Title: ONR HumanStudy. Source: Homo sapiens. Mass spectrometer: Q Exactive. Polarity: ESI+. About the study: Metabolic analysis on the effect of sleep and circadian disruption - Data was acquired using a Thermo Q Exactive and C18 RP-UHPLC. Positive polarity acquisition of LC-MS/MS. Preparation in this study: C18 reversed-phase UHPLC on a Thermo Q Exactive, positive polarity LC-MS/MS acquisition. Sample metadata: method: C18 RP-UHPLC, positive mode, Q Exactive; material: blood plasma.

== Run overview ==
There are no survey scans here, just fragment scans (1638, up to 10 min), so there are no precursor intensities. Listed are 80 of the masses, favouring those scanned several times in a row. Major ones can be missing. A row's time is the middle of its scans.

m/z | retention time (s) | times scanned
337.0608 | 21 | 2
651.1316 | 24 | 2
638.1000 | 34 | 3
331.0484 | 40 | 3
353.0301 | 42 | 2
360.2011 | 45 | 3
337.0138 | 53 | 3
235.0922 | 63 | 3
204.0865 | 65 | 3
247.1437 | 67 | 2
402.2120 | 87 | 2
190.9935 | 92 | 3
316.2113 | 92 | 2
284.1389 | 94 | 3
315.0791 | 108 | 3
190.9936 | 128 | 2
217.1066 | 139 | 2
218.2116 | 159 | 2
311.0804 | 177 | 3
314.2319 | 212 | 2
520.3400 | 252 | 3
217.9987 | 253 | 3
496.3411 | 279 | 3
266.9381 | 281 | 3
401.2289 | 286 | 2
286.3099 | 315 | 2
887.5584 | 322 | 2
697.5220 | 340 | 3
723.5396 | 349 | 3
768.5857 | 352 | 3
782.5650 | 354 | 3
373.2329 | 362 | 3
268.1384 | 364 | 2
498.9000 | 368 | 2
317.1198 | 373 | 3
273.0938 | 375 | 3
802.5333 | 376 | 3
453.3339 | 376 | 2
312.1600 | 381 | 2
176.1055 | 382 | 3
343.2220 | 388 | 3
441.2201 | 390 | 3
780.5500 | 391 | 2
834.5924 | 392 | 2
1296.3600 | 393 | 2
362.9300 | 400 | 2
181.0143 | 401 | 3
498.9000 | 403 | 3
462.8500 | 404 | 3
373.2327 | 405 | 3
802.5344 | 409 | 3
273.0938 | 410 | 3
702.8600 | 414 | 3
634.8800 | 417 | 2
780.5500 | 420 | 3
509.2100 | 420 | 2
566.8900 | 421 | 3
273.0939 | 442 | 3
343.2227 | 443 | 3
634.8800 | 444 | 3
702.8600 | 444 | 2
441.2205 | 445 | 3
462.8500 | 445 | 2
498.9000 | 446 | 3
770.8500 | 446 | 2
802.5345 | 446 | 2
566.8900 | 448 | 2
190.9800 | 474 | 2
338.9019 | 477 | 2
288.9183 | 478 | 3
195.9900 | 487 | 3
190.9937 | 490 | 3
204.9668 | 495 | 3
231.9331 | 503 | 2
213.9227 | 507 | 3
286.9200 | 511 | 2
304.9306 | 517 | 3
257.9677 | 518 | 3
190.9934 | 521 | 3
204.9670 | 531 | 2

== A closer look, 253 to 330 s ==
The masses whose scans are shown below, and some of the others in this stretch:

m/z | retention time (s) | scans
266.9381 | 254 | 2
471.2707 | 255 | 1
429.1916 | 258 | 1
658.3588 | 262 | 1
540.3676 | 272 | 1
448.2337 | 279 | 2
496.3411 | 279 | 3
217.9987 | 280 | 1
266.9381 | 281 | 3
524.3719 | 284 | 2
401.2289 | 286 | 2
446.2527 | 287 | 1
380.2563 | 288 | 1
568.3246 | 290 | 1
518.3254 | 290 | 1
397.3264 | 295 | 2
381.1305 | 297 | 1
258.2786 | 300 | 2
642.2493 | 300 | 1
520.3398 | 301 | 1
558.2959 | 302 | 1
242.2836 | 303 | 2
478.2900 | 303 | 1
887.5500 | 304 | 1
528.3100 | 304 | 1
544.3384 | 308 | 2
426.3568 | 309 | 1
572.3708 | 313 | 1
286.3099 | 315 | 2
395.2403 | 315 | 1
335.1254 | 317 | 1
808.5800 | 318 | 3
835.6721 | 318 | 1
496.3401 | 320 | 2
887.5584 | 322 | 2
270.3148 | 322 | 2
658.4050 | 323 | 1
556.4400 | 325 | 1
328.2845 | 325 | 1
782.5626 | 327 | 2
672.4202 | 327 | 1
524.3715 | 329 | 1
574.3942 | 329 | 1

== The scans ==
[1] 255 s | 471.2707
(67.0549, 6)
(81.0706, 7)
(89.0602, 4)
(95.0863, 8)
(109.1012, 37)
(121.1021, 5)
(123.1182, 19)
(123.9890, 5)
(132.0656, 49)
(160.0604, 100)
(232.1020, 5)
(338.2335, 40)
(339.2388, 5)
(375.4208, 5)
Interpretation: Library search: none. Ranked ion formulas (unconfirmed): C23H39N2O8+ 0.16. Fragments with one fitting formula: 132.0656 C5H10NO3+, 109.1012 C8H13+, 95.0863 C7H11+, 81.0706 C6H9+, 67.0549 C5H7+.

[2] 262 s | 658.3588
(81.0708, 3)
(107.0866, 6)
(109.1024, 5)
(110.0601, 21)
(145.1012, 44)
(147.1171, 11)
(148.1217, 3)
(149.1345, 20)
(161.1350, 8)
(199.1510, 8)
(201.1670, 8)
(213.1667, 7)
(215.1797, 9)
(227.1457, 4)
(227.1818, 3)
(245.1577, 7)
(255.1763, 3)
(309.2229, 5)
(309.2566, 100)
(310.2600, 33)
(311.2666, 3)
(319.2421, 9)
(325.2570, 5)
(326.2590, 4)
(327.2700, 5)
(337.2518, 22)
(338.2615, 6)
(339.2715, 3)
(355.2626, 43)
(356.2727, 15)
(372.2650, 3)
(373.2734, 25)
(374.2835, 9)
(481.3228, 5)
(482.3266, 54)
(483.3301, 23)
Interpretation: Ion C36H52NO10+, likely [M+H]+ of C36H51NO10; structure open. Confidence 0.78.
Peaks:
482.3266: C30H44NO4+
374.2835: C27H36N+
373.2734: C24H37O3+
355.2626: C24H35O2+
337.2518: C24H33O+
327.2700: C23H35O+
319.2421: C24H31+
309.2566: C23H33+
309.2229: C22H29O+
215.1797: C16H23+
147.1171: C11H15+
145.1012: C11H13+
110.0601: C6H8NO+
107.0866: C8H11+
Ranked candidates for C36H51NO10 [M+H]+:
CC(CCC(=O)Nc1ccc(OC2OC(C(=O)O)C(O)C(O)C2O)cc1)C1CCC2C3CCC4CC(O)CCC4(C)C3CC(=O)C12C (in silico) 17%
something else 83%

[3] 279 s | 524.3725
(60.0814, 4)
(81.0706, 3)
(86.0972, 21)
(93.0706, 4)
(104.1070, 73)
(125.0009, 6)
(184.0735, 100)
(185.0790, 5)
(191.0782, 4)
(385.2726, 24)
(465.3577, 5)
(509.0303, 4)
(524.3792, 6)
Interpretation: Level 3: LPC 18:0 | C26H54NO7P | [M+H]+. The spectrum gives chain length, not branching or attachment site.
Peaks:
385.2726: C18H42O6P+
184.0735: C5H15NO4P+
125.0009: C2H6O4P+
104.1070: C5H14NO+
93.0706: C7H9+
86.0972: C5H12N+
60.0814: C3H10N+

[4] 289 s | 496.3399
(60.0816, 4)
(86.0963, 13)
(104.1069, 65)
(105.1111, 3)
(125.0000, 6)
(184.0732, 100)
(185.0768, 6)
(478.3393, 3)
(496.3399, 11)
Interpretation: [M+H]+ of LPC 16:0, C24H50NO7P (rule-based lipid annotation).
Peaks:
496.3399: C24H51NO7P+ precursor
184.0732: C5H15NO4P+
125.0000: C2H6O4P+
104.1069: C5H14NO+
86.0963: C5H12N+
60.0816: C3H10N+

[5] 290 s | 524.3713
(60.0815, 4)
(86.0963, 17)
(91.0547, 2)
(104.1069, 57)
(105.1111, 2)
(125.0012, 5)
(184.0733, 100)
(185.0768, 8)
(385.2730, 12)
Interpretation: Lipid: LPC 18:0 (C26H54NO7P, [M+H]+).
Peaks:
385.2730: C18H42O6P+
184.0733: C5H15NO4P+
104.1069: C5H14NO+
86.0963: C5H12N+
60.0815: C3H10N+

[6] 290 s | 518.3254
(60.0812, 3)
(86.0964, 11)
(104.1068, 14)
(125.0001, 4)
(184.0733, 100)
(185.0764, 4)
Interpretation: Fragments are those of a lysophosphatidylcholine. Mass fits LPC 18:3, C26H48NO7P, as [M+H]+. Double-bond position and branching are not determined.
Peaks:
184.0733: C5H15NO4P+
125.0001: C2H6O4P+
104.1068: C5H14NO+
86.0964: C5H12N+

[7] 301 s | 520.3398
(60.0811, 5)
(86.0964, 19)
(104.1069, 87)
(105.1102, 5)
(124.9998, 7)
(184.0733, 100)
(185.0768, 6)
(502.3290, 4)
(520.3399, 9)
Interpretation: lysophosphatidylcholine; LPC 18:2; C26H50NO7P; [M+H]+. Double-bond position and branching are not determined.
Peaks:
520.3399: C26H51NO7P+ precursor
502.3290: C26H49NO6P+ loss of H2O
184.0733: C5H15NO4P+
124.9998: C2H6O4P+
104.1069: C5H14NO+
86.0964: C5H12N+
60.0811: C3H10N+

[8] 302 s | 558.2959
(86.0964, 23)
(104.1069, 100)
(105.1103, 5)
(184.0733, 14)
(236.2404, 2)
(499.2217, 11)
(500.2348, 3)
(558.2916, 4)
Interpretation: Comes out with scan 7, and the two masses fit one molecule, C26H50NO7P, as [M+H]+ there and [M+K]+ here. Tentatively the lipid LPC 18:2 (C26H50NO7P, [M+K]+). Confidence 0.58.
Peaks:
558.2916: C26H50KNO7P+ precursor
499.2217: C23H41KO7P+ loss of C3H9N
104.1069: C5H14NO+
86.0964: C5H12N+

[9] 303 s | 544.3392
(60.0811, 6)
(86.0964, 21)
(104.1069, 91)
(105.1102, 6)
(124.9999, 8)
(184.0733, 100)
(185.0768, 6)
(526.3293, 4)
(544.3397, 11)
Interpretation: Fragments are those of a lysophosphatidylcholine. Mass fits LPC 20:4, C28H50NO7P, as [M+H]+.
Peaks:
544.3397: C28H51NO7P+ precursor
184.0733: C5H15NO4P+
124.9999: C2H6O4P+
104.1069: C5H14NO+
86.0964: C5H12N+
60.0811: C3H10N+

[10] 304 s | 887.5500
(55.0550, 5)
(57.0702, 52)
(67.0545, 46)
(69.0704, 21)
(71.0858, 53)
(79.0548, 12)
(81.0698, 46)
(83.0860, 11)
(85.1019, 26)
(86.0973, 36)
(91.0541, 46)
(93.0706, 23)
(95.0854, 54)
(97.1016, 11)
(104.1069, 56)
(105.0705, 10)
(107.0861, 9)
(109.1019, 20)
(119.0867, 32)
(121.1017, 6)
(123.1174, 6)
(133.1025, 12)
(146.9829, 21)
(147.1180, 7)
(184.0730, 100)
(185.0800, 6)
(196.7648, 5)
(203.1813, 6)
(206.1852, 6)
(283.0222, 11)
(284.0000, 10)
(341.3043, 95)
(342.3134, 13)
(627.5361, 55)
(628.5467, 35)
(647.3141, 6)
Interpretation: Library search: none. No formula scored well. Fragments with one fitting formula: 147.1180 C11H15+, 123.1174 C9H15+, 121.1017 C9H13+, 119.0867 C9H11+, 109.1019 C8H13+, 107.0861 C8H11+, 105.0705 C8H9+, 104.1069 C5H14NO+, 97.1016 C7H13+, 95.0854 C7H11+, 93.0706 C7H9+, 91.0541 C7H7+, 86.0973 C5H12N+, 85.1019 C6H13+, 83.0860 C6H11+, 81.0698 C6H9+, 79.0548 C6H7+, 71.0858 C5H11+, 69.0704 C5H9+, 67.0545 C5H7+, 57.0702 C4H9+, 55.0550 C4H7+. Commonly read as 104.1069 (choline), 91.0541 (benzyl or tropylium), though other structures fit.

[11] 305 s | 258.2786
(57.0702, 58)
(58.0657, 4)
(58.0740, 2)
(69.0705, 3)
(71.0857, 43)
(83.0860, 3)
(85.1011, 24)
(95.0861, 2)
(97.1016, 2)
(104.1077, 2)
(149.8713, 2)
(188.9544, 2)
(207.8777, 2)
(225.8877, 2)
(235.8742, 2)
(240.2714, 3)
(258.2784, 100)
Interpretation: Ion formula C16H36NO+; adduct and structure open. Confidence 1.00.
Peaks:
258.2784: C16H36NO+ precursor
97.1016: C7H13+
85.1011: C6H13+
83.0860: C6H11+
71.0857: C5H11+
69.0705: C5H9+
58.0657: C3H8N+
57.0702: C4H9+

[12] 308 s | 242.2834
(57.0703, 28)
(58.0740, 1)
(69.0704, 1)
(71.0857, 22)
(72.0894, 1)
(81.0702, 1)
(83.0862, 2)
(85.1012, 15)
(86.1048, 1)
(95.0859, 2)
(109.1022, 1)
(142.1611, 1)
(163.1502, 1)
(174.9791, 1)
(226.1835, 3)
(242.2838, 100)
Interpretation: Ion formula C16H36N+; adduct and structure open. Confidence 1.00. Class: Organonitrogen compounds.
Peaks:
242.2838: C16H36N+ precursor
85.1012: C6H13+
83.0862: C6H11+
71.0857: C5H11+
57.0703: C4H9+

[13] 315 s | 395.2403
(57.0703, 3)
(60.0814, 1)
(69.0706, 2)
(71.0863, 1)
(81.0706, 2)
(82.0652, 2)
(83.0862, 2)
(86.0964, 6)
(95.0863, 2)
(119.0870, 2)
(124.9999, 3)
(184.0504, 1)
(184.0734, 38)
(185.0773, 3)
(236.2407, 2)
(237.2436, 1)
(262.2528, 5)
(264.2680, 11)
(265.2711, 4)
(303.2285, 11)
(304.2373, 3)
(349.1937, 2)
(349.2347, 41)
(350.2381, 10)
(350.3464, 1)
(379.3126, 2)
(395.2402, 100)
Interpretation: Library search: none. No formula scored well. Precursor loses CH2O2 to 349.2347. Fragments with one fitting formula: 86.0964 C5H12N+, 57.0703 C4H9+.

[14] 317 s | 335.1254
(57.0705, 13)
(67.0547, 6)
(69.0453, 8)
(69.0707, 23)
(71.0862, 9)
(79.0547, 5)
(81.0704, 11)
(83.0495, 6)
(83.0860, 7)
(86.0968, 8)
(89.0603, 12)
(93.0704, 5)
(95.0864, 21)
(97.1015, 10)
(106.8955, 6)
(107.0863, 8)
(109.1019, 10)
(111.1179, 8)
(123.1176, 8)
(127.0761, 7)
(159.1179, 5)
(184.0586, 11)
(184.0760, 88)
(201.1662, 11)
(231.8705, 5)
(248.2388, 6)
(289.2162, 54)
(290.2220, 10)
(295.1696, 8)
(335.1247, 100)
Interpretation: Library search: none. No formula scored well. Fragments with one fitting formula: 159.1179 C12H15+, 127.0761 C7H11O2+, 123.1176 C9H15+, 111.1179 C8H15+, 109.1019 C8H13+, 107.0863 C8H11+, 97.1015 C7H13+, 95.0864 C7H11+, 93.0704 C7H9+, 89.0603 C4H9O2+, 86.0968 C5H12N+, 83.0860 C6H11+, 81.0704 C6H9+, 79.0547 C6H7+, 71.0862 C5H11+, 69.0707 C5H9+, 69.0453 C3H5N2+, 67.0547 C5H7+, 57.0705 C4H9+.

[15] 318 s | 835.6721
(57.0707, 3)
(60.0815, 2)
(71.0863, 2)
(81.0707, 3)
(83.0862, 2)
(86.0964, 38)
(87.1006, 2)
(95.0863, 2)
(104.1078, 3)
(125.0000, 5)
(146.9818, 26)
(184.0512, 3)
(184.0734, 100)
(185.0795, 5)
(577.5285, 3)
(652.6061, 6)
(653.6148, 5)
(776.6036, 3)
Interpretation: Best ion formula, uncertain: C47H93N2NaO6P+. This scan alone may not settle the call. Confidence 0.72.
Peaks:
146.9818: C2H5NaO4P+
86.0964: C5H12N+

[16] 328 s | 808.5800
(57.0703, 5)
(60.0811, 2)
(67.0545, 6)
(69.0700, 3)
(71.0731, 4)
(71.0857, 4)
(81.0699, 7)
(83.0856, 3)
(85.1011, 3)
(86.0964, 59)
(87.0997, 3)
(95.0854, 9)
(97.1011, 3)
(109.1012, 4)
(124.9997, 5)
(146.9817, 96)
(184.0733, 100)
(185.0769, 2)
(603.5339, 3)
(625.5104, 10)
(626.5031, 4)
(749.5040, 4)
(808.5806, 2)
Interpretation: Best ion formula, uncertain: C44H84NNaO8P+. Confidence 0.52.
Peaks:
808.5806: C44H84NNaO8P+ precursor
749.5040: C41H75NaO8P+ loss of C3H9N
146.9817: C2H5NaO4P+
109.1012: C8H13+
95.0854: C7H11+
86.0964: C5H12N+
81.0699: C6H9+
71.0857: C5H11+
67.0545: C5H7+
57.0703: C4H9+

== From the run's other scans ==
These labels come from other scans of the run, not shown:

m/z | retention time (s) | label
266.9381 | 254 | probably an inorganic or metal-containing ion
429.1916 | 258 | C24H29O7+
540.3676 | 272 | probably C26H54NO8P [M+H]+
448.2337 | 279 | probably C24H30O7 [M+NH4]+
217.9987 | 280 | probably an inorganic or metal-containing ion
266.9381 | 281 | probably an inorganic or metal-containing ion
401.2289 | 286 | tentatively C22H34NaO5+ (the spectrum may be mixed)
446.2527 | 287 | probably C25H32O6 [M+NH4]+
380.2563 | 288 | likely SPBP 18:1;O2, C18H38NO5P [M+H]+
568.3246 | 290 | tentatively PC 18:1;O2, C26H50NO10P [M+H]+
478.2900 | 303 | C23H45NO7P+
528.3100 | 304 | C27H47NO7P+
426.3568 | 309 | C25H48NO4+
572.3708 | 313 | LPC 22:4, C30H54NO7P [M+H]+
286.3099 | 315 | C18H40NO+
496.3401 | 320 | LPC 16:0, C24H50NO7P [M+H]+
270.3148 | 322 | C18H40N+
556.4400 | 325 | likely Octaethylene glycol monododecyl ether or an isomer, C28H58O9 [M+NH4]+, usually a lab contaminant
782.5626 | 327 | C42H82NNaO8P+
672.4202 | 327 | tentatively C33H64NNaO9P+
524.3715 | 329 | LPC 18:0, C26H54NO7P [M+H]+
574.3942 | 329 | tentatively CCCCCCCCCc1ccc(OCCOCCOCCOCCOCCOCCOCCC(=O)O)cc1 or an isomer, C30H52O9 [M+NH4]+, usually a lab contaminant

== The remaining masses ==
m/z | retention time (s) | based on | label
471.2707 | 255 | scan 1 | unknown
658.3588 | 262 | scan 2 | probably C36H51NO10 [M+H]+
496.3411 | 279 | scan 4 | LPC 16:0, C24H50NO7P [M+H]+
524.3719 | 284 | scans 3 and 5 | LPC 18:0, C26H54NO7P [M+H]+
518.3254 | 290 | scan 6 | LPC 18:3, C26H48NO7P [M+H]+
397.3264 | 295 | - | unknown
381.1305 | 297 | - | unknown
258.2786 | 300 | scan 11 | C16H36NO+
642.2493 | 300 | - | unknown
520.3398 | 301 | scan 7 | LPC 18:2, C26H50NO7P [M+H]+
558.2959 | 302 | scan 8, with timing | probably [M+K]+ of the molecule that gives 520.3398 (LPC 18:2)
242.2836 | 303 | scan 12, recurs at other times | C16H36N+ (perhaps background, or a peak's tail)
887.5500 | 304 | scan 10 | unknown
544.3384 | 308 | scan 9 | LPC 20:4, C28H50NO7P [M+H]+
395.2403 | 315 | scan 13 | unknown
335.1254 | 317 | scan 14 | unknown
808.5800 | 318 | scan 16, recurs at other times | tentatively C44H84NNaO8P+ (perhaps background, or a peak's tail)
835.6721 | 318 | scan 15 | tentatively C47H93N2NaO6P+
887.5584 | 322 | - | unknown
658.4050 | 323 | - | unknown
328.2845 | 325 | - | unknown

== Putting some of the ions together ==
- At 301 s, 2 masses probably come from one molecule, LPC 18:2 (C26H50NO7P): 520.3398 [M+H]+ and 558.2959 [M+K]+.